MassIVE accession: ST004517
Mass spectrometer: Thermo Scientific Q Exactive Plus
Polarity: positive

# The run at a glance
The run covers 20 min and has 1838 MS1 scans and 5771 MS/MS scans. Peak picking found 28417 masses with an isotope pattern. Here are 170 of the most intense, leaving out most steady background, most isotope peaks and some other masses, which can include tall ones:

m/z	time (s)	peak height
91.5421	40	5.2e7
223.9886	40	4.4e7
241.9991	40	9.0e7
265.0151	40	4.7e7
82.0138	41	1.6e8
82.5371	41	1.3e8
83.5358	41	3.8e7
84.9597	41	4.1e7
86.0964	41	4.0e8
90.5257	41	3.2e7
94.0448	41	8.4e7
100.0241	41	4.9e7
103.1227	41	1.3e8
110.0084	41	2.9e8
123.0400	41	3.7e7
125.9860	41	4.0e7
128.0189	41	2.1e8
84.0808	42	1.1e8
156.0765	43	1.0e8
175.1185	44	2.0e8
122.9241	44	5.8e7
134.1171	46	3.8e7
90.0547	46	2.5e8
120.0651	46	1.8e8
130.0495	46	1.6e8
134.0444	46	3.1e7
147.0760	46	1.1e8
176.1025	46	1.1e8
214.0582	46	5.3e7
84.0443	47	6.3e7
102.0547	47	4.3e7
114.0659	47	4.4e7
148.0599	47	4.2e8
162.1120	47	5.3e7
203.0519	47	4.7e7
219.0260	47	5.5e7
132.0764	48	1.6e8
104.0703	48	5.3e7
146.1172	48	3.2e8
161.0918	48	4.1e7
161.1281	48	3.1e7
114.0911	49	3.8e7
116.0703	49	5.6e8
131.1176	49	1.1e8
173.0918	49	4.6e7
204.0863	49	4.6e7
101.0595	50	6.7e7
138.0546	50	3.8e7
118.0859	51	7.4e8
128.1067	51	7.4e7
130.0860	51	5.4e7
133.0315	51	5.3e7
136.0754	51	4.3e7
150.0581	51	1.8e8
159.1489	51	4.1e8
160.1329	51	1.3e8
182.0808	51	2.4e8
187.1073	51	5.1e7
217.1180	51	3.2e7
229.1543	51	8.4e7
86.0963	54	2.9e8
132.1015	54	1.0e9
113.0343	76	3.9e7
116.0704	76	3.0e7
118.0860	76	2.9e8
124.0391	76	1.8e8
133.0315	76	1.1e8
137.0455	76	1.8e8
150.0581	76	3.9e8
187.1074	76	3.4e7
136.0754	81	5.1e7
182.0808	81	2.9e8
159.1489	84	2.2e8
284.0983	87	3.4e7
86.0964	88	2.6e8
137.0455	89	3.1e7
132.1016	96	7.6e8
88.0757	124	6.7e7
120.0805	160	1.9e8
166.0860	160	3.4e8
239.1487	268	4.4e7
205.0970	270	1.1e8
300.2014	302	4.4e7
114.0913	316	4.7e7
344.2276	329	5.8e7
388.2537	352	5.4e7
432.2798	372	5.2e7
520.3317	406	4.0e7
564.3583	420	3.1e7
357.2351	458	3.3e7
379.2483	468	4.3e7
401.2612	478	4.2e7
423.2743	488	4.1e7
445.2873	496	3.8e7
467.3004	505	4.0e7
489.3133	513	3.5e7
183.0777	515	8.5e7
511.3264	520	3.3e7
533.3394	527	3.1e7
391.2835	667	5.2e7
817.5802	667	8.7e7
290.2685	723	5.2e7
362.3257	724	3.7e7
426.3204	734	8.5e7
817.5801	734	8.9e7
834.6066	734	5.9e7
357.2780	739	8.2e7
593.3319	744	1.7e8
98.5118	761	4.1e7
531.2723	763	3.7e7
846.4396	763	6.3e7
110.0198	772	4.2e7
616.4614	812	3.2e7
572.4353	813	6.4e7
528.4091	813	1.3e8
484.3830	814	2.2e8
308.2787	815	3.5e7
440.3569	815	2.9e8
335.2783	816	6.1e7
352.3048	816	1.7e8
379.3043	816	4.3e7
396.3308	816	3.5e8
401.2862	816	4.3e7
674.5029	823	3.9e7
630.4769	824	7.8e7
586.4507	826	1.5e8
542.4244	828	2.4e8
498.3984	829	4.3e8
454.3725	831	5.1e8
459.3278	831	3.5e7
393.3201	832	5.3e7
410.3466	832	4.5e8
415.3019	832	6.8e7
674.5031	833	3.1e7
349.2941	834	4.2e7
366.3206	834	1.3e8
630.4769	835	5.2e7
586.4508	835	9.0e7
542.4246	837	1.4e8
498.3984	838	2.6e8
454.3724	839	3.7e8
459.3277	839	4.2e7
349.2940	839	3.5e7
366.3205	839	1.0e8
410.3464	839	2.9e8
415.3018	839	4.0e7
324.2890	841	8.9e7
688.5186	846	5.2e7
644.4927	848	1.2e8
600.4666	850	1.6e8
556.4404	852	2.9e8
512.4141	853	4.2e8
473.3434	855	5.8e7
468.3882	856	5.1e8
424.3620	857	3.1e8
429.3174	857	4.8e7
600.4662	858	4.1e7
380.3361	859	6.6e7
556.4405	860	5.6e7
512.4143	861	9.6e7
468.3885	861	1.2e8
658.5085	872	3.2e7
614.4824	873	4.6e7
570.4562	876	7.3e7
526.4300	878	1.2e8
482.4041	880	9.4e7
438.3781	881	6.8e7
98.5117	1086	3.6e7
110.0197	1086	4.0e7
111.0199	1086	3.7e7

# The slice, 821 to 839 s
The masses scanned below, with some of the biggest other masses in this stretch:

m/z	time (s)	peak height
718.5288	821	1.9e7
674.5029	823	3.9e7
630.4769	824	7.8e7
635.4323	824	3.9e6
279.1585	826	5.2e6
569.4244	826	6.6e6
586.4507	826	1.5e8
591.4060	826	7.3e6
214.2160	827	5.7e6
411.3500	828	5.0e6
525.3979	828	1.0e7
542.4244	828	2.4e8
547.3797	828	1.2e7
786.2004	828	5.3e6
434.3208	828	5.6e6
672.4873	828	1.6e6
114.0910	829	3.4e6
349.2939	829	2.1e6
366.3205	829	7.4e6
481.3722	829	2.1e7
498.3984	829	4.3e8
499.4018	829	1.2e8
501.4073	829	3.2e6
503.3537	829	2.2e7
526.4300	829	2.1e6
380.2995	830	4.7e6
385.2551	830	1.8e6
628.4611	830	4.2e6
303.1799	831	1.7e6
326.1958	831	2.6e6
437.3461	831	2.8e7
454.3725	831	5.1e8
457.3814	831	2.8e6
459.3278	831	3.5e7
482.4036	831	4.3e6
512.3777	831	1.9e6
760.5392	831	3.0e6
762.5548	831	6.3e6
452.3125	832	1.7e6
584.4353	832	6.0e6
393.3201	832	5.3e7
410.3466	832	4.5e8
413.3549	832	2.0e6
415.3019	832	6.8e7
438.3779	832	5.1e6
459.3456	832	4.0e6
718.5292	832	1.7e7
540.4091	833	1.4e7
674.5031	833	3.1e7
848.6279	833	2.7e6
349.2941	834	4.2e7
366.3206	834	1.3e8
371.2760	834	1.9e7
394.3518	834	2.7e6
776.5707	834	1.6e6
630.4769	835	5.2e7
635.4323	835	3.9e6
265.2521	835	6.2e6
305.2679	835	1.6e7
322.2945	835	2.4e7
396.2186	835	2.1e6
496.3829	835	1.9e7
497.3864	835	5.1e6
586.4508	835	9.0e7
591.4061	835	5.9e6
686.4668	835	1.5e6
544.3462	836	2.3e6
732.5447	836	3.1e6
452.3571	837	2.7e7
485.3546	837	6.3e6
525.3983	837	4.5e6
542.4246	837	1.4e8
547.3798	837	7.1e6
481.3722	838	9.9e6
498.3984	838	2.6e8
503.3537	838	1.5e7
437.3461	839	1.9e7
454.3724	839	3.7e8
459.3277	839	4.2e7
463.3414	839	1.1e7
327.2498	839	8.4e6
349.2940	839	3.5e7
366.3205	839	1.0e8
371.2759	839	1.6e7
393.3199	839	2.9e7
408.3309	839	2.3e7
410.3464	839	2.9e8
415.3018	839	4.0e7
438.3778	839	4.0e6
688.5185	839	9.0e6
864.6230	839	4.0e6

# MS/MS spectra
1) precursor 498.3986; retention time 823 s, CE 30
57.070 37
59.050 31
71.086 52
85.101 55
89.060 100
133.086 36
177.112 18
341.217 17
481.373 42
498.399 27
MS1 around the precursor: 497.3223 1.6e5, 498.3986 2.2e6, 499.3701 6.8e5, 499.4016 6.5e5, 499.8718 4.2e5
Tentatively CCCCCCCCCCCOCCOCCOCCOCCOCCOCCOCCO or a related isomer (C25H52O8, [M+NH4]+). (p = 0.52). Likely class: Organooxygen compounds.
Annotated peaks:
- m/z 498.399 C25H56NO8+ (precursor)
- m/z 481.373 C25H53O8+ (loss of NH3)
- m/z 341.217 C15H33O8+
- m/z 177.112 C8H17O4+
- m/z 133.086 C6H13O3+
- m/z 89.060 C4H9O2+
- m/z 85.101 C6H13+
- m/z 71.086 C5H11+
- m/z 59.050 C3H7O+
- m/z 57.070 C4H9+

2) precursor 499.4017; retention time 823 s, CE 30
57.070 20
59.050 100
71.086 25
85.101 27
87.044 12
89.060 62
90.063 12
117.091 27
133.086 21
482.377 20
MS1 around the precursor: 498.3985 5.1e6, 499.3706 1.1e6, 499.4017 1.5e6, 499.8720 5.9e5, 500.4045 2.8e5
Tentatively CCCCCCCCCCCOCCOCCOCCOCCOCCOCCOCCO or a related isomer (C25H52O8, [M+NH4]+). (p = 0.51) Likely class: Organooxygen compounds. The selected precursor is its M+1 isotope peak. The spectrum may be mixed.

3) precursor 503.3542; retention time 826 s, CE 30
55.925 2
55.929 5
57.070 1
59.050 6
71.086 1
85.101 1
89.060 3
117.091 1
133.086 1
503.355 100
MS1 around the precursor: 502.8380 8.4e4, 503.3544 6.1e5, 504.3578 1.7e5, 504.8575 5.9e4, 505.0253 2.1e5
Appears at about the same time as scan 1, and together they fit one molecule, C25H52O8, as [M+NH4]+ there and [M+Na]+ here. That would make the ion C25H52NaO8+.
Annotated peaks:
- m/z 503.355 C25H52NaO8+ (precursor)
- m/z 133.086 C6H13O3+
- m/z 117.091 C6H13O2+
- m/z 89.060 C4H9O2+
- m/z 85.101 C6H13+
- m/z 71.086 C5H11+
- m/z 59.050 C3H7O+
- m/z 57.070 C4H9+

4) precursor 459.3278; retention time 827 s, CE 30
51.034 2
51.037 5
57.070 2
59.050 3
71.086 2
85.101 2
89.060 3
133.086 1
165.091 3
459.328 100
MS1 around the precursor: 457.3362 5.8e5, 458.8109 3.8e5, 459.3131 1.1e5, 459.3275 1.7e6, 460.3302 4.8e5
C23H48NaO7+; most likely C23H48O7 as [M+Na]+. No structure assigned. Another ion of the same compound would help confirm this. (p = 0.92).
Annotated peaks:
- m/z 459.328 C23H48NaO7+ (precursor)
- m/z 165.091 C10H13O2+
- m/z 133.086 C6H13O3+
- m/z 89.060 C4H9O2+
- m/z 85.101 C6H13+
- m/z 71.086 C5H11+
- m/z 59.050 C3H7O+
- m/z 57.070 C4H9+

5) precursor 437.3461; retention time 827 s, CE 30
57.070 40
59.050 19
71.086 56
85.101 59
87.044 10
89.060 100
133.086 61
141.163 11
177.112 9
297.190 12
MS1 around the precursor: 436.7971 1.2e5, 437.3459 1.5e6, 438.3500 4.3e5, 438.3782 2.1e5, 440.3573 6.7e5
Appears at about the same time as scan 4, and together they fit one molecule, C23H48O7, as [M+Na]+ there and [M+H]+ here. Tentatively CCCCCCCCCCCOCCOCCOCCOCCOCCOCCO or a related isomer (C23H48O7, [M+H]+). (p = 0.58). Likely class: Organooxygen compounds.
Annotated peaks:
- m/z 297.190 C13H29O7+
- m/z 177.112 C8H17O4+
- m/z 141.163 C10H21+
- m/z 133.086 C6H13O3+
- m/z 89.060 C4H9O2+
- m/z 87.044 C4H7O2+
- m/z 85.101 C6H13+
- m/z 71.086 C5H11+
- m/z 59.050 C3H7O+
- m/z 57.070 C4H9+

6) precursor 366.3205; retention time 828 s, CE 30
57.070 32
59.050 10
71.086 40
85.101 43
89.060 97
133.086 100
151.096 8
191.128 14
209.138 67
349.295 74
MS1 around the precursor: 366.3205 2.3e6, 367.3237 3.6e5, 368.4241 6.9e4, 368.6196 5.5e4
C19H44NO5+; most likely C19H40O5 as [M+NH4]+. No structure assigned. (p = 0.89). Likely class: Organooxygen compounds.
Annotated peaks:
- m/z 349.295 C19H41O5+ (loss of NH3)
- m/z 209.138 C9H21O5+
- m/z 191.128 C9H19O4+
- m/z 151.096 C6H15O4+
- m/z 85.101 C6H13+
- m/z 71.086 C5H11+
- m/z 59.050 C3H7O+
- m/z 57.070 C4H9+
Ranked candidates for C19H40O5 [M+NH4]+:
- CCCCCCCCCCOCC(C)OCCOCCOCCO (in silico), p=0.06
- CCCCCCCCCCOCCCOCCOCCOCCO (in silico), p=0.05
- other, p=0.89

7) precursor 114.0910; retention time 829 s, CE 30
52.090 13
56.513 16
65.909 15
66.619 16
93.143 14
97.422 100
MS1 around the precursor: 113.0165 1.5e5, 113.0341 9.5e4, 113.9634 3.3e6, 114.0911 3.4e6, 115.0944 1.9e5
Best ion formula, uncertain: C6H12NO+. This scan alone may not settle the call. Much of the strong signal is not assigned to this ion.

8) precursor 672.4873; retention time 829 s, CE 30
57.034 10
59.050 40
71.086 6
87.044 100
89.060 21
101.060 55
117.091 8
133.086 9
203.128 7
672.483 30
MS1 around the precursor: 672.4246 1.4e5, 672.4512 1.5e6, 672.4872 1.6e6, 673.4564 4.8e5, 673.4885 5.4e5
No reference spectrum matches. Candidate ion formulas, none certain: C37H72NO5P2+, score 0.46; C33H70NO12+, score 0.24. Small ions: 133.086 C6H13O3+, 117.091 C6H13O2+, 101.060 C5H9O2+, 89.060 C4H9O2+, 87.044 C4H7O2+, 71.086 C5H11+, 59.050 C3H7O+, 57.034 C3H5O+. Often a marker: 89.060 (polyethylene glycol unit); isomers are possible. The spectrum may be mixed.

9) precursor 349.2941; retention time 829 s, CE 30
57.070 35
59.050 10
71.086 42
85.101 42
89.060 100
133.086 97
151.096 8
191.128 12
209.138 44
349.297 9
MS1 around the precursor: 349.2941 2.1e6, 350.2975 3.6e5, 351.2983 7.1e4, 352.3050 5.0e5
Comes out with scan 6, and together they fit one molecule, C19H40O5, as [M+NH4]+ there and [M+H]+ here. So this ion is probably C19H41O5+.
Annotated peaks:
- m/z 349.297 C19H41O5+ (precursor)
- m/z 209.138 C9H21O5+
- m/z 191.128 C9H19O4+
- m/z 151.096 C6H15O4+
- m/z 85.101 C6H13+
- m/z 71.086 C5H11+
- m/z 59.050 C3H7O+
- m/z 57.070 C4H9+
Ranked candidates for C19H40O5 [M+H]+:
- CCCCCCCCCCOCC(C)OCCOCCOCCO (in silico), p=0.07
- CCCCCCCCCCOCCCOCCOCCOCCO (in silico), p=0.05
- other, p=0.88

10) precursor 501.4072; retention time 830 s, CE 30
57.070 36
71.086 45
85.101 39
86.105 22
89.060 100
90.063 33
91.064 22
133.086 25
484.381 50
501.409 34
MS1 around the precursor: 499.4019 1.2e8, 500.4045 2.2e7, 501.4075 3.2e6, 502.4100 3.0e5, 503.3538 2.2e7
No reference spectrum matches. No confident formula. Neutral losses: NH3 to 484.381. Small ions: 133.086 C6H13O3+, 89.060 C4H9O2+, 85.101 C6H13+, 71.086 C5H11+, 57.070 C4H9+. Often a marker: 133.086 (polyethylene glycol unit), 89.060 (polyethylene glycol unit); isomers are possible.

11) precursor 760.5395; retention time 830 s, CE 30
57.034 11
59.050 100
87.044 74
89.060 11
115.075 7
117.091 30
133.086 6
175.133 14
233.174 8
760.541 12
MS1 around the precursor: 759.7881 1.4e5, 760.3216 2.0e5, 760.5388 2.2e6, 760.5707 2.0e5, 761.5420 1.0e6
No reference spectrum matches. No confident formula. Small ions: 133.086 C6H13O3+, 117.091 C6H13O2+, 115.075 C6H11O2+, 89.060 C4H9O2+, 87.044 C4H7O2+, 59.050 C3H7O+, 57.034 C3H5O+.

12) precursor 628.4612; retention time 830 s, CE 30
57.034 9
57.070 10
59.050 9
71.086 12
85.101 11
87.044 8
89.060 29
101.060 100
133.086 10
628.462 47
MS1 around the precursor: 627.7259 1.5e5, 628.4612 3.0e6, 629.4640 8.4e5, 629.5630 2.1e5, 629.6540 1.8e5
C31H66NO11+; most likely C31H62O11 as [M+NH4]+. No structure assigned. (p = 0.82).
Annotated peaks:
- m/z 628.462 C31H66NO11+ (precursor)
- m/z 133.086 C6H13O3+
- m/z 101.060 C5H9O2+
- m/z 89.060 C4H9O2+
- m/z 87.044 C4H7O2+
- m/z 85.101 C6H13+
- m/z 71.086 C5H11+
- m/z 59.050 C3H7O+
- m/z 57.070 C4H9+
- m/z 57.034 C3H5O+
Ranked candidates for C31H62O11 [M+NH4]+:
- CCCCCCCCCCOCCOCCOCCOCCOCCOCCOCCOCCOCCOCC(C)=O (in silico), p=0.07
- CCCCCCCCCCOCCOCCOCCOCCOCCOCCOCCOCCOCCC(=O)OCC, p=0.05
- other, p=0.88

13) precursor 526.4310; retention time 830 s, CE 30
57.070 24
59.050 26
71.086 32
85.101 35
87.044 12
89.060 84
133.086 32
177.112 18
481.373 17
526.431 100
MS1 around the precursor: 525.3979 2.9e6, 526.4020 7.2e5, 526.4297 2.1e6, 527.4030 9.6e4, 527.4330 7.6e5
C27H60NO8+; most likely C27H56O8 as [M+NH4]+. No structure assigned. (p = 0.74).
Annotated peaks:
- m/z 526.431 C27H60NO8+ (precursor)
- m/z 481.373 C25H53O8+ (loss of C2H7N)
- m/z 87.044 C4H7O2+
- m/z 85.101 C6H13+
- m/z 71.086 C5H11+
- m/z 59.050 C3H7O+
- m/z 57.070 C4H9+
Ranked candidates for C27H56O8 [M+NH4]+:
- CCCCCCCCCCCCCOCCOCCOCCOCCOCCOCCOCCO, p=0.43
- CC(C)CCCCCCCCCCOCCOCCOCCOCCOCCOCCOCCO, p=0.05
- CCCCCCCCCCCCOCCOCCOCCOCCOCCOCCOCCOC, p=0.03
- other, p=0.49

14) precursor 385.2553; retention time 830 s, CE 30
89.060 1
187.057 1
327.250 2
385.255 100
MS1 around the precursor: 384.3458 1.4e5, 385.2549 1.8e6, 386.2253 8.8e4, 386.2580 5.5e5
Best ion formula, uncertain: C19H38NaO6+. (p = 0.77).
Annotated peaks:
- m/z 385.255 C19H38NaO6+ (precursor)
- m/z 327.250 C17H36NaO4+ (loss of C2H2O2)
- m/z 187.057 C6H12NaO5+
- m/z 89.060 C4H9O2+
Ranked candidates for C19H38O6 [M+Na]+:
- 2-(hydroxymethyl)-6-tridecoxyoxane-3,4,5-triol, CCCCCCCCCCCCCOC1OC(CO)C(O)C(O)C1O, p=0.13
- 2-[2-[2-(2-undecoxyethoxy)ethoxy]ethoxy]acetic acid, CCCCCCCCCCCOCCOCCOCCOCC(=O)O, p=0.11
- other, p=0.76

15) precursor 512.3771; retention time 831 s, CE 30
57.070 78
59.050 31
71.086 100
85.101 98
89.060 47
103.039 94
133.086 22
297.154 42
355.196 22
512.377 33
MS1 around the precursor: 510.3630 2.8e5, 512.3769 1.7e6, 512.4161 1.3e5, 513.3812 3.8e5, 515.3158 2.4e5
Best ion formula, uncertain: C25H54NO9+. (p = 0.62).
Annotated peaks:
- m/z 512.377 C25H54NO9+ (precursor)
- m/z 355.196 C15H31O9+
- m/z 297.154 C12H25O8+
- m/z 133.086 C6H13O3+
- m/z 103.039 C4H7O3+
- m/z 89.060 C4H9O2+
- m/z 85.101 C6H13+
- m/z 71.086 C5H11+
- m/z 59.050 C3H7O+
- m/z 57.070 C4H9+

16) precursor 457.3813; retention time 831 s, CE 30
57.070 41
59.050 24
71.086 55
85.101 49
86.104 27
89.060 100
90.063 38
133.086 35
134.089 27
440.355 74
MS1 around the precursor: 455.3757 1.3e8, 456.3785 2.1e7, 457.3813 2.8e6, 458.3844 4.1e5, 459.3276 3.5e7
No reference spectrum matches. No confident formula. Neutral losses: NH3 to 440.355. Small ions: 133.086 C6H13O3+, 89.060 C4H9O2+, 85.101 C6H13+, 71.086 C5H11+, 59.050 C3H7O+, 57.070 C4H9+. Often a marker: 133.086 (polyethylene glycol unit), 89.060 (polyethylene glycol unit); isomers are possible.

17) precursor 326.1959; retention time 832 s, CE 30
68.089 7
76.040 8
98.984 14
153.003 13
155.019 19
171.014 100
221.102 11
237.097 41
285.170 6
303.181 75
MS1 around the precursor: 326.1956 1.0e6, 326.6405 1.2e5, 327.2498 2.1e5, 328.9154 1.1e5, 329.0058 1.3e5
Best ion formula, uncertain: C17H28NO5+. This spectrum alone may not be enough to confirm it. Much of the strong signal is not assigned to this ion.

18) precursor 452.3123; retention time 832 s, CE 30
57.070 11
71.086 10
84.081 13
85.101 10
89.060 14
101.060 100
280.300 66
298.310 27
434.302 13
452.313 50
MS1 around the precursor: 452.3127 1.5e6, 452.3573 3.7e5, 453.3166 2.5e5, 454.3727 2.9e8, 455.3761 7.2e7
Likely the lipid LPE O-17:1 (C22H46NO6P, [M+H]+). (p = 0.77).
Annotated peaks:
- m/z 452.313 C22H47NO6P+ (precursor)
- m/z 434.302 C22H45NO5P+ (loss of H2O)
- m/z 298.310 C19H40NO+
- m/z 280.300 C19H38N+
- m/z 101.060 C5H9O2+
- m/z 85.101 C6H13+
- m/z 84.081 C5H10N+
- m/z 71.086 C5H11+
- m/z 57.070 C4H9+

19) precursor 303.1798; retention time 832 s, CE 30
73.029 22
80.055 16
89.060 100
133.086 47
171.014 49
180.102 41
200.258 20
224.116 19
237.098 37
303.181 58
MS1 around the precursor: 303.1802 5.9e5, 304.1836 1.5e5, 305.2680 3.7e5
Best ion formula, uncertain: C15H27O6+.

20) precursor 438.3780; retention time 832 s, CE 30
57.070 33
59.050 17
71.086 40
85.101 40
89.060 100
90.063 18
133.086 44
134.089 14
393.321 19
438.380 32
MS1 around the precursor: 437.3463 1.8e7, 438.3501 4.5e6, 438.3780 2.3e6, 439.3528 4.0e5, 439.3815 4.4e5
C23H52NO6+; most likely C23H48O6 as [M+NH4]+. No structure assigned. (p = 0.74) Likely class: Organooxygen compounds. The spectrum may be mixed.
Annotated peaks:
- m/z 438.380 C23H52NO6+ (precursor)
- m/z 393.321 C21H45O6+ (loss of C2H7N)
- m/z 85.101 C6H13+
- m/z 71.086 C5H11+
- m/z 59.050 C3H7O+
- m/z 57.070 C4H9+
Ranked candidates for C23H48O6 [M+NH4]+:
- 2-[2-[2-[2-(2-tridecoxyethoxy)ethoxy]ethoxy]ethoxy]ethanol, CCCCCCCCCCCCCOCCOCCOCCOCCOCCO, p=0.39
- CCCCCCCCC(CCCC)OCCOCCOCCOCCOCCO, p=0.03
- other, p=0.58

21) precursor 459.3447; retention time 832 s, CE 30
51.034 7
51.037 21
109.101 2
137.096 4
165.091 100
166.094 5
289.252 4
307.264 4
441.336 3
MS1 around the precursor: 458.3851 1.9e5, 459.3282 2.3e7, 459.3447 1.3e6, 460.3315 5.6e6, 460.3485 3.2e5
C29H47O4+; most likely C29H46O4 as [M+H]+. No structure assigned. (p = 0.86) Likely class: Prenol lipids. The spectrum may be mixed.
Annotated peaks:
- m/z 307.264 C20H35O2+
- m/z 165.091 C10H13O2+

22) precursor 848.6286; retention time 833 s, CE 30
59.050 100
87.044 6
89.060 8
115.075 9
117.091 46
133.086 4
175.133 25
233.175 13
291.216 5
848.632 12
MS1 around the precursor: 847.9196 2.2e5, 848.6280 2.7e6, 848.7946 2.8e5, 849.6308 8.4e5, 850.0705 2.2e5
[M+NH4]+ of C42H86O15, probably CC(O)COC(C)COC(C)COC(C)COC(C)COC(C)COC(C)COC(C)COC(C)COC(C)COC(C)COC(C)COC(C)COC(C)CO. (p = 0.76). Likely class: Organooxygen compounds.
Annotated peaks:
- m/z 848.632 C42H90NO15+ (precursor)
- m/z 291.216 C15H31O5+
- m/z 233.175 C12H25O4+
- m/z 175.133 C9H19O3+
- m/z 133.086 C6H13O3+
- m/z 117.091 C6H13O2+
- m/z 115.075 C6H11O2+
- m/z 89.060 C4H9O2+ (*COC(C)CO)
- m/z 87.044 C4H7O2+
- m/z 59.050 C3H7O+
Ranked candidates for C42H86O15 [M+NH4]+:
- CC(O)COC(C)COC(C)COC(C)COC(C)COC(C)COC(C)COC(C)COC(C)COC(C)COC(C)COC(C)COC(C)COC(C)CO, p=0.76
- other, p=0.24

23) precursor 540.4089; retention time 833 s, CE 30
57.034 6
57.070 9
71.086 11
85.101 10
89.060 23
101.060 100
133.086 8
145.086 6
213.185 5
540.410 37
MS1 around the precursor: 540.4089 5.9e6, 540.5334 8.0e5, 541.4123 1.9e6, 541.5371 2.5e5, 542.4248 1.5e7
Best ion formula, uncertain: C27H58NO9+. (p = 0.59).
Annotated peaks:
- m/z 540.410 C27H58NO9+ (precursor)
- m/z 213.185 C13H25O2+
- m/z 145.086 C7H13O3+
- m/z 133.086 C6H13O3+
- m/z 101.060 C5H9O2+
- m/z 89.060 C4H9O2+
- m/z 85.101 C6H13+
- m/z 71.086 C5H11+
- m/z 57.070 C4H9+
- m/z 57.034 C3H5O+
Ranked candidates for C27H54O9 [M+NH4]+:
- CCCCCCCCCCOCCOCCOCCOCCOCCOCCOCCOCC(C)=O, p=0.39
- other, p=0.61

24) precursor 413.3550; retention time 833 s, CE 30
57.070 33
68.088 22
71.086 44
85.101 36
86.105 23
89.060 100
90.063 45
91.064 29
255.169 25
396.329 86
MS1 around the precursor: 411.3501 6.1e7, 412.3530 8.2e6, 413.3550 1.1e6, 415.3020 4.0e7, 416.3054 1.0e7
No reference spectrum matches. No confident formula. Neutral losses: NH3 to 396.329. Small ions: 89.060 C4H9O2+, 85.101 C6H13+, 71.086 C5H11+, 57.070 C4H9+. Often a marker: 89.060 (polyethylene glycol unit); isomers are possible.

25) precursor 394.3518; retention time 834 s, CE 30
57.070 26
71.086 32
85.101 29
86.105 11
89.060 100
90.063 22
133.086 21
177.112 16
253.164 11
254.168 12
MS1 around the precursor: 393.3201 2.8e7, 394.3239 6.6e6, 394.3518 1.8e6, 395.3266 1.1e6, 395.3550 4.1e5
Best ion formula, uncertain: C21H48NO5+. (p = 0.61) The spectrum may be mixed.
Annotated peaks:
- m/z 85.101 C6H13+
- m/z 71.086 C5H11+
- m/z 57.070 C4H9+
Ranked candidates for C21H44O5 [M+NH4]+:
- 2-[2-[2-(2-tridecoxyethoxy)ethoxy]ethoxy]ethanol, CCCCCCCCCCCCCOCCOCCOCCOCCO, p=0.39
- 1-[2-[2-[2-(2-propoxyethoxy)ethoxy]ethoxy]ethoxy]decane, CCCCCCCCCCOCCOCCOCCOCCOCCC, p=0.07
- other, p=0.54

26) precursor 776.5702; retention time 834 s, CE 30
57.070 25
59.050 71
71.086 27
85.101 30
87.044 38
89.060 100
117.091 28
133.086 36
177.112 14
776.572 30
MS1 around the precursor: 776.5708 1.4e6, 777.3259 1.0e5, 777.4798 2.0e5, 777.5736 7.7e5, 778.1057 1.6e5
C38H82NO14+; most likely C38H78O14 as [M+NH4]+. No structure assigned. (p = 0.85). Likely class: Organooxygen compounds. This scan alone may not settle the call.
Annotated peaks:
- m/z 776.572 C38H82NO14+ (precursor)
- m/z 177.112 C8H17O4+
- m/z 133.086 C6H13O3+
- m/z 117.091 C6H13O2+
- m/z 89.060 C4H9O2+
- m/z 87.044 C4H7O2+
- m/z 85.101 C6H13+
- m/z 71.086 C5H11+
- m/z 59.050 C3H7O+
- m/z 57.070 C4H9+
Ranked candidates for C38H78O14 [M+NH4]+:
- CCCCCCCCCCCCOCCOCCOCCOCCOCCOCCOCCOCCOCCOCCOCCOCCOCCO, p=0.38
- other, p=0.62

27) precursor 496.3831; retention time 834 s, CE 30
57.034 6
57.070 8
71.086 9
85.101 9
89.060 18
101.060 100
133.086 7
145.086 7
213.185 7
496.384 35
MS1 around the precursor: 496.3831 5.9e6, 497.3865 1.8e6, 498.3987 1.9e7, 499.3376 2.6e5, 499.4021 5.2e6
C25H54NO8+; most likely C25H50O8 as [M+NH4]+. No structure assigned. (p = 0.82).
Annotated peaks:
- m/z 496.384 C25H54NO8+ (precursor)
- m/z 213.185 C13H25O2+
- m/z 145.086 C7H13O3+
- m/z 133.086 C6H13O3+
- m/z 101.060 C5H9O2+
- m/z 89.060 C4H9O2+
- m/z 85.101 C6H13+
- m/z 71.086 C5H11+
- m/z 57.070 C4H9+
- m/z 57.034 C3H5O+
Ranked candidates for C25H50O8 [M+NH4]+:
- CCCCCCCCCCOCCOCCOCCOCCOCCOCCOCC(C)=O, p=0.27
- CCCCCCCCCCOCCOCCOCCOCCOCCOCCC(=O)OCC, p=0.04
- other, p=0.69

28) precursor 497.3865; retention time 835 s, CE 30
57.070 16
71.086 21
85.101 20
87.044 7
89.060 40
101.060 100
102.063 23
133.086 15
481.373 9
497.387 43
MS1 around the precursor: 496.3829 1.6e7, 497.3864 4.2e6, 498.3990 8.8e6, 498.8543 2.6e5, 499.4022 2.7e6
C25H54NO8+; most likely C25H50O8 as [M+NH4]+. No structure assigned. The selected precursor is its M+1 isotope peak. (p = 0.75)

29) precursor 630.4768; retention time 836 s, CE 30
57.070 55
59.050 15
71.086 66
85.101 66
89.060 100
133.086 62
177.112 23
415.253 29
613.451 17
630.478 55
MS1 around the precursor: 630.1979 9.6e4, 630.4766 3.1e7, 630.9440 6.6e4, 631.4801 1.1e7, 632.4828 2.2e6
Tentatively CCCCCCCCCCCOCCOCCOCCOCCOCCOCCOCCOCCOCCOCCO or a related isomer (C31H64O11, [M+NH4]+). (p = 0.58). Likely class: Organooxygen compounds.
Annotated peaks:
- m/z 630.478 C31H68NO11+ (precursor)
- m/z 613.451 C31H65O11+ (loss of NH3)
- m/z 415.253 C18H39O10+
- m/z 177.112 C8H17O4+
- m/z 133.086 C6H13O3+
- m/z 89.060 C4H9O2+
- m/z 85.101 C6H13+
- m/z 71.086 C5H11+
- m/z 59.050 C3H7O+
- m/z 57.070 C4H9+

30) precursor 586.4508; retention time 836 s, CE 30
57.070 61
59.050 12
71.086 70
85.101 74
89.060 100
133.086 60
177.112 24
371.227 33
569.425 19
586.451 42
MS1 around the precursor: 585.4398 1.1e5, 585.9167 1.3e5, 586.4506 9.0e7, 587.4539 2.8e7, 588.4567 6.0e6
Tentatively CCCCCCCCCCCOCCOCCOCCOCCOCCOCCOCCOCCOCCO or a related isomer (C29H60O10, [M+NH4]+). (p = 0.60). Likely class: Organooxygen compounds.
Annotated peaks:
- m/z 586.451 C29H64NO10+ (precursor)
- m/z 569.425 C29H61O10+ (loss of NH3)
- m/z 371.227 C16H35O9+
- m/z 177.112 C8H17O4+
- m/z 133.086 C6H13O3+
- m/z 89.060 C4H9O2+
- m/z 85.101 C6H13+
- m/z 71.086 C5H11+
- m/z 59.050 C3H7O+
- m/z 57.070 C4H9+

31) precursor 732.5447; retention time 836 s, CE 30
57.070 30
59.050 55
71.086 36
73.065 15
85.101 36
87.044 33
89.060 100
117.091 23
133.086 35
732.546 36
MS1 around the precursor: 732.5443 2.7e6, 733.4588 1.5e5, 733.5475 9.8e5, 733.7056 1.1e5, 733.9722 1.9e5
Tentatively CCCCCCCCCCCCOCCOCCOCCOCCOCCOCCOCCOCCOCCOCCOCCOCCO or a related isomer (C36H74O13, [M+NH4]+). (p = 0.51). Likely class: Organooxygen compounds.
Annotated peaks:
- m/z 732.546 C36H78NO13+ (precursor)
- m/z 133.086 C6H13O3+
- m/z 117.091 C6H13O2+
- m/z 89.060 C4H9O2+
- m/z 87.044 C4H7O2+
- m/z 85.101 C6H13+
- m/z 73.065 C4H9O+
- m/z 71.086 C5H11+
- m/z 59.050 C3H7O+
- m/z 57.070 C4H9+

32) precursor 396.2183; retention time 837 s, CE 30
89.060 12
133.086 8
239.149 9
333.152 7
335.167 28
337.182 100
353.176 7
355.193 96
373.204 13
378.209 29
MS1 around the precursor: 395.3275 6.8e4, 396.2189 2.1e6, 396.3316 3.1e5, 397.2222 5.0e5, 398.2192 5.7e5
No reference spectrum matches. Candidate ion formulas, none certain: C21H34NO4S+, score 0.21. Neutral losses: H2O to 378.209. Small ions: 133.086 C6H13O3+, 89.060 C4H9O2+.

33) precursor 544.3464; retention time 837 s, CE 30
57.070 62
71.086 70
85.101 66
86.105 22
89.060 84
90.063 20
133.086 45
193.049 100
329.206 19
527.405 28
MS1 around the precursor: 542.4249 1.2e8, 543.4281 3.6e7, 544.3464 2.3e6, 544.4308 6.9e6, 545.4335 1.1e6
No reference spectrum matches. No confident formula. Small ions: 133.086 C6H13O3+, 89.060 C4H9O2+, 85.101 C6H13+, 71.086 C5H11+, 57.070 C4H9+. Often a marker: 133.086 (polyethylene glycol unit), 89.060 (polyethylene glycol unit); isomers are possible. The spectrum may be mixed.

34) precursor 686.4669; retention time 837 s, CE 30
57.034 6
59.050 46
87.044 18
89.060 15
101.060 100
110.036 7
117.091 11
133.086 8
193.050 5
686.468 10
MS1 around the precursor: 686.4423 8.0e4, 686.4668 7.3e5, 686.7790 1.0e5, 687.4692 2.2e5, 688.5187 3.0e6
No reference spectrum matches. Candidate ion formulas, none certain: C33H68NO13+, score 0.56. The first would be C33H64O13 as [M+NH4]+. If C33H68NO13+: assigned ions: 193.050 C10H9O4+, 133.086 C6H13O3+, 117.091 C6H13O2+, 101.060 C5H9O2+, 89.060 C4H9O2+, 87.044 C4H7O2+, 59.050 C3H7O+, 57.034 C3H5O+.

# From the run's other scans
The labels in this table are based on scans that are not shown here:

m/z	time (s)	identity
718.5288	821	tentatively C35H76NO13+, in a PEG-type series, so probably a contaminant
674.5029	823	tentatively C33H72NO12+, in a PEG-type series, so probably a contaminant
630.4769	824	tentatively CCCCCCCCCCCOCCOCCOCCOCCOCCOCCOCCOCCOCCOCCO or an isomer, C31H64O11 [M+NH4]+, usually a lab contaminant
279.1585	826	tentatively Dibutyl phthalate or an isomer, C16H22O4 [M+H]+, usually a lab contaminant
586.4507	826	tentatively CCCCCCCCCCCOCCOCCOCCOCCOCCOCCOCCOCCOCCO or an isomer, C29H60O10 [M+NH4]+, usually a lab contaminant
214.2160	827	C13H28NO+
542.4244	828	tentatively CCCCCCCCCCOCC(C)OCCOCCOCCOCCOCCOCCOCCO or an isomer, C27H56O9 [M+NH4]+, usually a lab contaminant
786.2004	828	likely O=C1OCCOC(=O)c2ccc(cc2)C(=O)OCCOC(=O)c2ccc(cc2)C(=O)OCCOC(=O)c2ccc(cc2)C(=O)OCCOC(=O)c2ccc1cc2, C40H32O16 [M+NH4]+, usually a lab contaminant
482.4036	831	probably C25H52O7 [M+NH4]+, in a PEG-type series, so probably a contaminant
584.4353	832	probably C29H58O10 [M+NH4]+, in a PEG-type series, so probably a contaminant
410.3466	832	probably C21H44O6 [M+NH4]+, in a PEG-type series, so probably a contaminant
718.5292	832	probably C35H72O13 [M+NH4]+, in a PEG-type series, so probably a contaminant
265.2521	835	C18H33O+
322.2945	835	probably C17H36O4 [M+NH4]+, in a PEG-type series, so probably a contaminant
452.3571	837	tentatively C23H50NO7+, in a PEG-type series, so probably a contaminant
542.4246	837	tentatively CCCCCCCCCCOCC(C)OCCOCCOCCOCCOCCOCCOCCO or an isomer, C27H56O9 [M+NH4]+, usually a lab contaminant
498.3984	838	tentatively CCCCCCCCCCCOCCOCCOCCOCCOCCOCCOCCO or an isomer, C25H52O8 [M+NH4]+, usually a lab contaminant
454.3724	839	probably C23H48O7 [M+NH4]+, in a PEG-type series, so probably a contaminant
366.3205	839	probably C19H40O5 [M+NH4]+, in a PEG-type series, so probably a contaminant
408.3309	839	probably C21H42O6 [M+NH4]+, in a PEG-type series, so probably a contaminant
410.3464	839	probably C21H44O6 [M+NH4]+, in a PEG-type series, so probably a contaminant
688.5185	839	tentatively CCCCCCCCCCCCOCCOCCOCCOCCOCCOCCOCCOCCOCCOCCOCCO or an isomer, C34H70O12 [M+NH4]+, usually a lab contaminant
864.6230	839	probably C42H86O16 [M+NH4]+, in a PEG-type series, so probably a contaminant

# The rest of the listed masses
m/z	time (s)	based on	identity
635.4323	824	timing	probably [M+Na]+ of the molecule that gives 630.4769 (tentatively CCCCCCCCCCCOCCOCCOCCOCCOCCOCCOCCOCCOCCOCCO or an isomer), usually a lab contaminant
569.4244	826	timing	probably [M+H]+ of the molecule that gives 586.4507 (tentatively CCCCCCCCCCCOCCOCCOCCOCCOCCOCCOCCOCCOCCO or an isomer), usually a lab contaminant
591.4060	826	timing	probably [M+Na]+ of the molecule that gives 586.4507 (tentatively CCCCCCCCCCCOCCOCCOCCOCCOCCOCCOCCOCCOCCO or an isomer), usually a lab contaminant
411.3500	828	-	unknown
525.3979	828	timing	probably [M+H]+ of the molecule that gives 542.4244 (tentatively CCCCCCCCCCOCC(C)OCCOCCOCCOCCOCCOCCOCCO or an isomer), usually a lab contaminant
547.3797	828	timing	probably [M+Na]+ of the molecule that gives 542.4244 (tentatively CCCCCCCCCCOCC(C)OCCOCCOCCOCCOCCOCCOCCO or an isomer), usually a lab contaminant
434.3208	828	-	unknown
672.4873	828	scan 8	unknown
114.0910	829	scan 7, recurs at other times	tentatively C6H12NO+ (the spectrum may be mixed) (perhaps background, or a peak's tail)
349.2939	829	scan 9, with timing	probably [M+H]+ of the molecule that gives 366.3205 (C19H40O5)
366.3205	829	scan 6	probably C19H40O5 [M+NH4]+
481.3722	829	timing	probably [M+H]+ of the molecule that gives 498.3984 (tentatively CCCCCCCCCCCOCCOCCOCCOCCOCCOCCOCCO or an isomer), usually a lab contaminant
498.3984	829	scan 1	tentatively CCCCCCCCCCCOCCOCCOCCOCCOCCOCCOCCO or an isomer, C25H52O8 [M+NH4]+, usually a lab contaminant
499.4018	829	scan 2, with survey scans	probably an isotope peak of 498.3984
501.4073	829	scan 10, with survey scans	probably an isotope peak of 498.3984
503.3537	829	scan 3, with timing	probably [M+Na]+ of the molecule that gives 498.3984 (tentatively CCCCCCCCCCCOCCOCCOCCOCCOCCOCCOCCO or an isomer), usually a lab contaminant
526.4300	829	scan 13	probably C27H56O8 [M+NH4]+
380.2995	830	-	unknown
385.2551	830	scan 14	tentatively C19H38NaO6+
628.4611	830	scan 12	probably C31H62O11 [M+NH4]+, in a PEG-type series, so probably a contaminant
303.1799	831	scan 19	tentatively C15H27O6+
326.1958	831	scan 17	tentatively C17H28NO5+ (the spectrum may be mixed)
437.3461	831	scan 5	tentatively CCCCCCCCCCCOCCOCCOCCOCCOCCOCCO or an isomer, C23H48O7 [M+H]+, usually a lab contaminant
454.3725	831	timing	probably [M+NH4]+ of the molecule that gives 437.3461 (tentatively CCCCCCCCCCCOCCOCCOCCOCCOCCOCCO or an isomer), usually a lab contaminant
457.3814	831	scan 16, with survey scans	probably an isotope peak of 454.3725
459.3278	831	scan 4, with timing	probably [M+Na]+ of the molecule that gives 437.3461 (tentatively CCCCCCCCCCCOCCOCCOCCOCCOCCOCCO or an isomer), usually a lab contaminant
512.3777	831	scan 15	tentatively C25H54NO9+
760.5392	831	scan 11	unknown
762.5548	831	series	probably a PEG-type polymer or detergent, one of a series 44.026 Da apart in neutral mass
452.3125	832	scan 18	likely LPE O-17:1, C22H46NO6P [M+H]+
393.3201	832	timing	probably [M+H]+ of the molecule that gives 410.3466 (C21H44O6), in a PEG-type series, so probably a contaminant
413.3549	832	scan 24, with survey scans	probably an isotope peak of 410.3466
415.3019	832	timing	probably [M+Na]+ of the molecule that gives 410.3466 (C21H44O6), in a PEG-type series, so probably a contaminant
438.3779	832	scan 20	probably C23H48O6 [M+NH4]+ (the spectrum may be mixed), in a PEG-type series, so probably a contaminant
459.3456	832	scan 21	probably C29H46O4 [M+H]+ (the spectrum may be mixed)
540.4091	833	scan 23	tentatively C27H58NO9+, in a PEG-type series, so probably a contaminant
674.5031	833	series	probably a PEG-type polymer or detergent, one of a series 44.026 Da apart in neutral mass
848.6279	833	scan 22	likely CC(O)COC(C)COC(C)COC(C)COC(C)COC(C)COC(C)COC(C)COC(C)COC(C)COC(C)COC(C)COC(C)COC(C)CO, C42H86O15 [M+NH4]+, usually a lab contaminant
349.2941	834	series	probably a PEG-type polymer or detergent, one of a series 44.026 Da apart in neutral mass
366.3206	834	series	probably a PEG-type polymer or detergent, one of a series 44.026 Da apart in neutral mass
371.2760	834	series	probably a PEG-type polymer or detergent, one of a series 44.026 Da apart in neutral mass
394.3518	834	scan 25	tentatively C21H48NO5+ (the spectrum may be mixed), in a PEG-type series, so probably a contaminant
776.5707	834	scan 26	probably C38H78O14 [M+NH4]+
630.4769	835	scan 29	tentatively CCCCCCCCCCCOCCOCCOCCOCCOCCOCCOCCOCCOCCOCCO or an isomer, C31H64O11 [M+NH4]+, usually a lab contaminant
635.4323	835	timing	probably [M+Na]+ of the molecule that gives 630.4769 (tentatively CCCCCCCCCCCOCCOCCOCCOCCOCCOCCOCCOCCOCCOCCO or an isomer), usually a lab contaminant
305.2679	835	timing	probably [M+H]+ of the molecule that gives 322.2945 (C17H36O4), in a PEG-type series, so probably a contaminant
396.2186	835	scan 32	unknown
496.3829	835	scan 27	probably C25H50O8 [M+NH4]+, in a PEG-type series, so probably a contaminant
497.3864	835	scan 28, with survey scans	probably an isotope peak of 496.3829
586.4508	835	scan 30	tentatively CCCCCCCCCCCOCCOCCOCCOCCOCCOCCOCCOCCOCCO or an isomer, C29H60O10 [M+NH4]+, usually a lab contaminant
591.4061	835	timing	probably [M+Na]+ of the molecule that gives 586.4508 (tentatively CCCCCCCCCCCOCCOCCOCCOCCOCCOCCOCCOCCOCCO or an isomer), usually a lab contaminant
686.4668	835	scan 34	unknown
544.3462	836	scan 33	unknown
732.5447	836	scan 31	tentatively CCCCCCCCCCCCOCCOCCOCCOCCOCCOCCOCCOCCOCCOCCOCCOCCO or an isomer, C36H74O13 [M+NH4]+, usually a lab contaminant
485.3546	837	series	probably a PEG-type polymer or detergent, one of a series 44.026 Da apart in neutral mass
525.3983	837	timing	probably [M+H]+ of the molecule that gives 542.4246 (tentatively CCCCCCCCCCOCC(C)OCCOCCOCCOCCOCCOCCOCCO or an isomer), usually a lab contaminant
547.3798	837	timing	probably [M+Na]+ of the molecule that gives 542.4246 (tentatively CCCCCCCCCCOCC(C)OCCOCCOCCOCCOCCOCCOCCO or an isomer), usually a lab contaminant
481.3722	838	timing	probably [M+H]+ of the molecule that gives 498.3984 (tentatively CCCCCCCCCCCOCCOCCOCCOCCOCCOCCOCCO or an isomer), usually a lab contaminant
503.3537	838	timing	probably [M+Na]+ of the molecule that gives 498.3984 (tentatively CCCCCCCCCCCOCCOCCOCCOCCOCCOCCOCCO or an isomer), usually a lab contaminant
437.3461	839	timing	probably [M+H]+ of the molecule that gives 454.3724 (C23H48O7), in a PEG-type series, so probably a contaminant
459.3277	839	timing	probably [M+Na]+ of the molecule that gives 454.3724 (C23H48O7), in a PEG-type series, so probably a contaminant
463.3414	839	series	probably a PEG-type polymer or detergent, one of a series 44.026 Da apart in neutral mass
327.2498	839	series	probably a PEG-type polymer or detergent, one of a series 44.026 Da apart in neutral mass
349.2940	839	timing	probably [M+H]+ of the molecule that gives 366.3205 (C19H40O5), in a PEG-type series, so probably a contaminant
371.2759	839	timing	probably [M+Na]+ of the molecule that gives 366.3205 (C19H40O5), in a PEG-type series, so probably a contaminant
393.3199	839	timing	probably [M+H]+ of the molecule that gives 410.3464 (C21H44O6), in a PEG-type series, so probably a contaminant
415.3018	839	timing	probably [M+Na]+ of the molecule that gives 410.3464 (C21H44O6), in a PEG-type series, so probably a contaminant
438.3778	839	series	probably a PEG-type polymer or detergent, one of a series 44.026 Da apart in neutral mass

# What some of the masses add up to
- At 824 s, 2 masses probably come from one molecule, tentatively CCCCCCCCCCCOCCOCCOCCOCCOCCOCCOCCOCCOCCOCCO or an isomer (C31H64O11), usually a lab contaminant: 630.4769 [M+NH4]+ and 635.4323 [M+Na]+.
- At 826 s, 3 masses probably come from one molecule, tentatively CCCCCCCCCCCOCCOCCOCCOCCOCCOCCOCCOCCOCCO or an isomer (C29H60O10), usually a lab contaminant: 586.4507 [M+NH4]+, 569.4244 [M+H]+ and 591.4060 [M+Na]+.
- At 828 s, 3 masses probably come from one molecule, tentatively CCCCCCCCCCOCC(C)OCCOCCOCCOCCOCCOCCOCCO or an isomer (C27H56O9), usually a lab contaminant: 542.4244 [M+NH4]+, 525.3979 [M+H]+ and 547.3797 [M+Na]+.
- At 829 s, 3 masses probably come from one molecule, tentatively CCCCCCCCCCCOCCOCCOCCOCCOCCOCCOCCO or an isomer (C25H52O8), usually a lab contaminant: 498.3984 [M+NH4]+, 481.3722 [M+H]+ and 503.3537 [M+Na]+.
- At 829 s, 2 masses probably come from one molecule, C19H40O5: 366.3205 [M+NH4]+ and 349.2939 [M+H]+.
- At 831 s, 3 masses probably come from one molecule, tentatively CCCCCCCCCCCOCCOCCOCCOCCOCCOCCO or an isomer (C23H48O7), usually a lab contaminant: 437.3461 [M+H]+, 459.3278 [M+Na]+ and 454.3725 [M+NH4]+.
- At 832 s, 3 masses probably come from one molecule, C21H44O6, in a PEG-type series, so probably a contaminant: 410.3466 [M+NH4]+, 393.3201 [M+H]+ and 415.3019 [M+Na]+.
- At 835 s, 2 masses probably come from one molecule, tentatively CCCCCCCCCCCOCCOCCOCCOCCOCCOCCOCCOCCOCCOCCO or an isomer (C31H64O11), usually a lab contaminant: 630.4769 [M+NH4]+ and 635.4323 [M+Na]+.
- At 835 s, 2 masses probably come from one molecule, tentatively CCCCCCCCCCCOCCOCCOCCOCCOCCOCCOCCOCCOCCO or an isomer (C29H60O10), usually a lab contaminant: 586.4508 [M+NH4]+ and 591.4061 [M+Na]+.
- At 835 s, 2 masses probably come from one molecule, C17H36O4, in a PEG-type series, so probably a contaminant: 322.2945 [M+NH4]+ and 305.2679 [M+H]+.
- At 837 s, 3 masses probably come from one molecule, tentatively CCCCCCCCCCOCC(C)OCCOCCOCCOCCOCCOCCOCCO or an isomer (C27H56O9), usually a lab contaminant: 542.4246 [M+NH4]+, 525.3983 [M+H]+ and 547.3798 [M+Na]+.
- At 838 s, 3 masses probably come from one molecule, tentatively CCCCCCCCCCCOCCOCCOCCOCCOCCOCCOCCO or an isomer (C25H52O8), usually a lab contaminant: 498.3984 [M+NH4]+, 481.3722 [M+H]+ and 503.3537 [M+Na]+.
- At 839 s, 3 masses probably come from one molecule, C23H48O7, in a PEG-type series, so probably a contaminant: 454.3724 [M+NH4]+, 437.3461 [M+H]+ and 459.3277 [M+Na]+.
- At 839 s, 3 masses probably come from one molecule, C21H44O6, in a PEG-type series, so probably a contaminant: 410.3464 [M+NH4]+, 393.3199 [M+H]+ and 415.3018 [M+Na]+.
- At 839 s, 3 masses probably come from one molecule, C19H40O5, in a PEG-type series, so probably a contaminant: 366.3205 [M+NH4]+, 349.2940 [M+H]+ and 371.2759 [M+Na]+.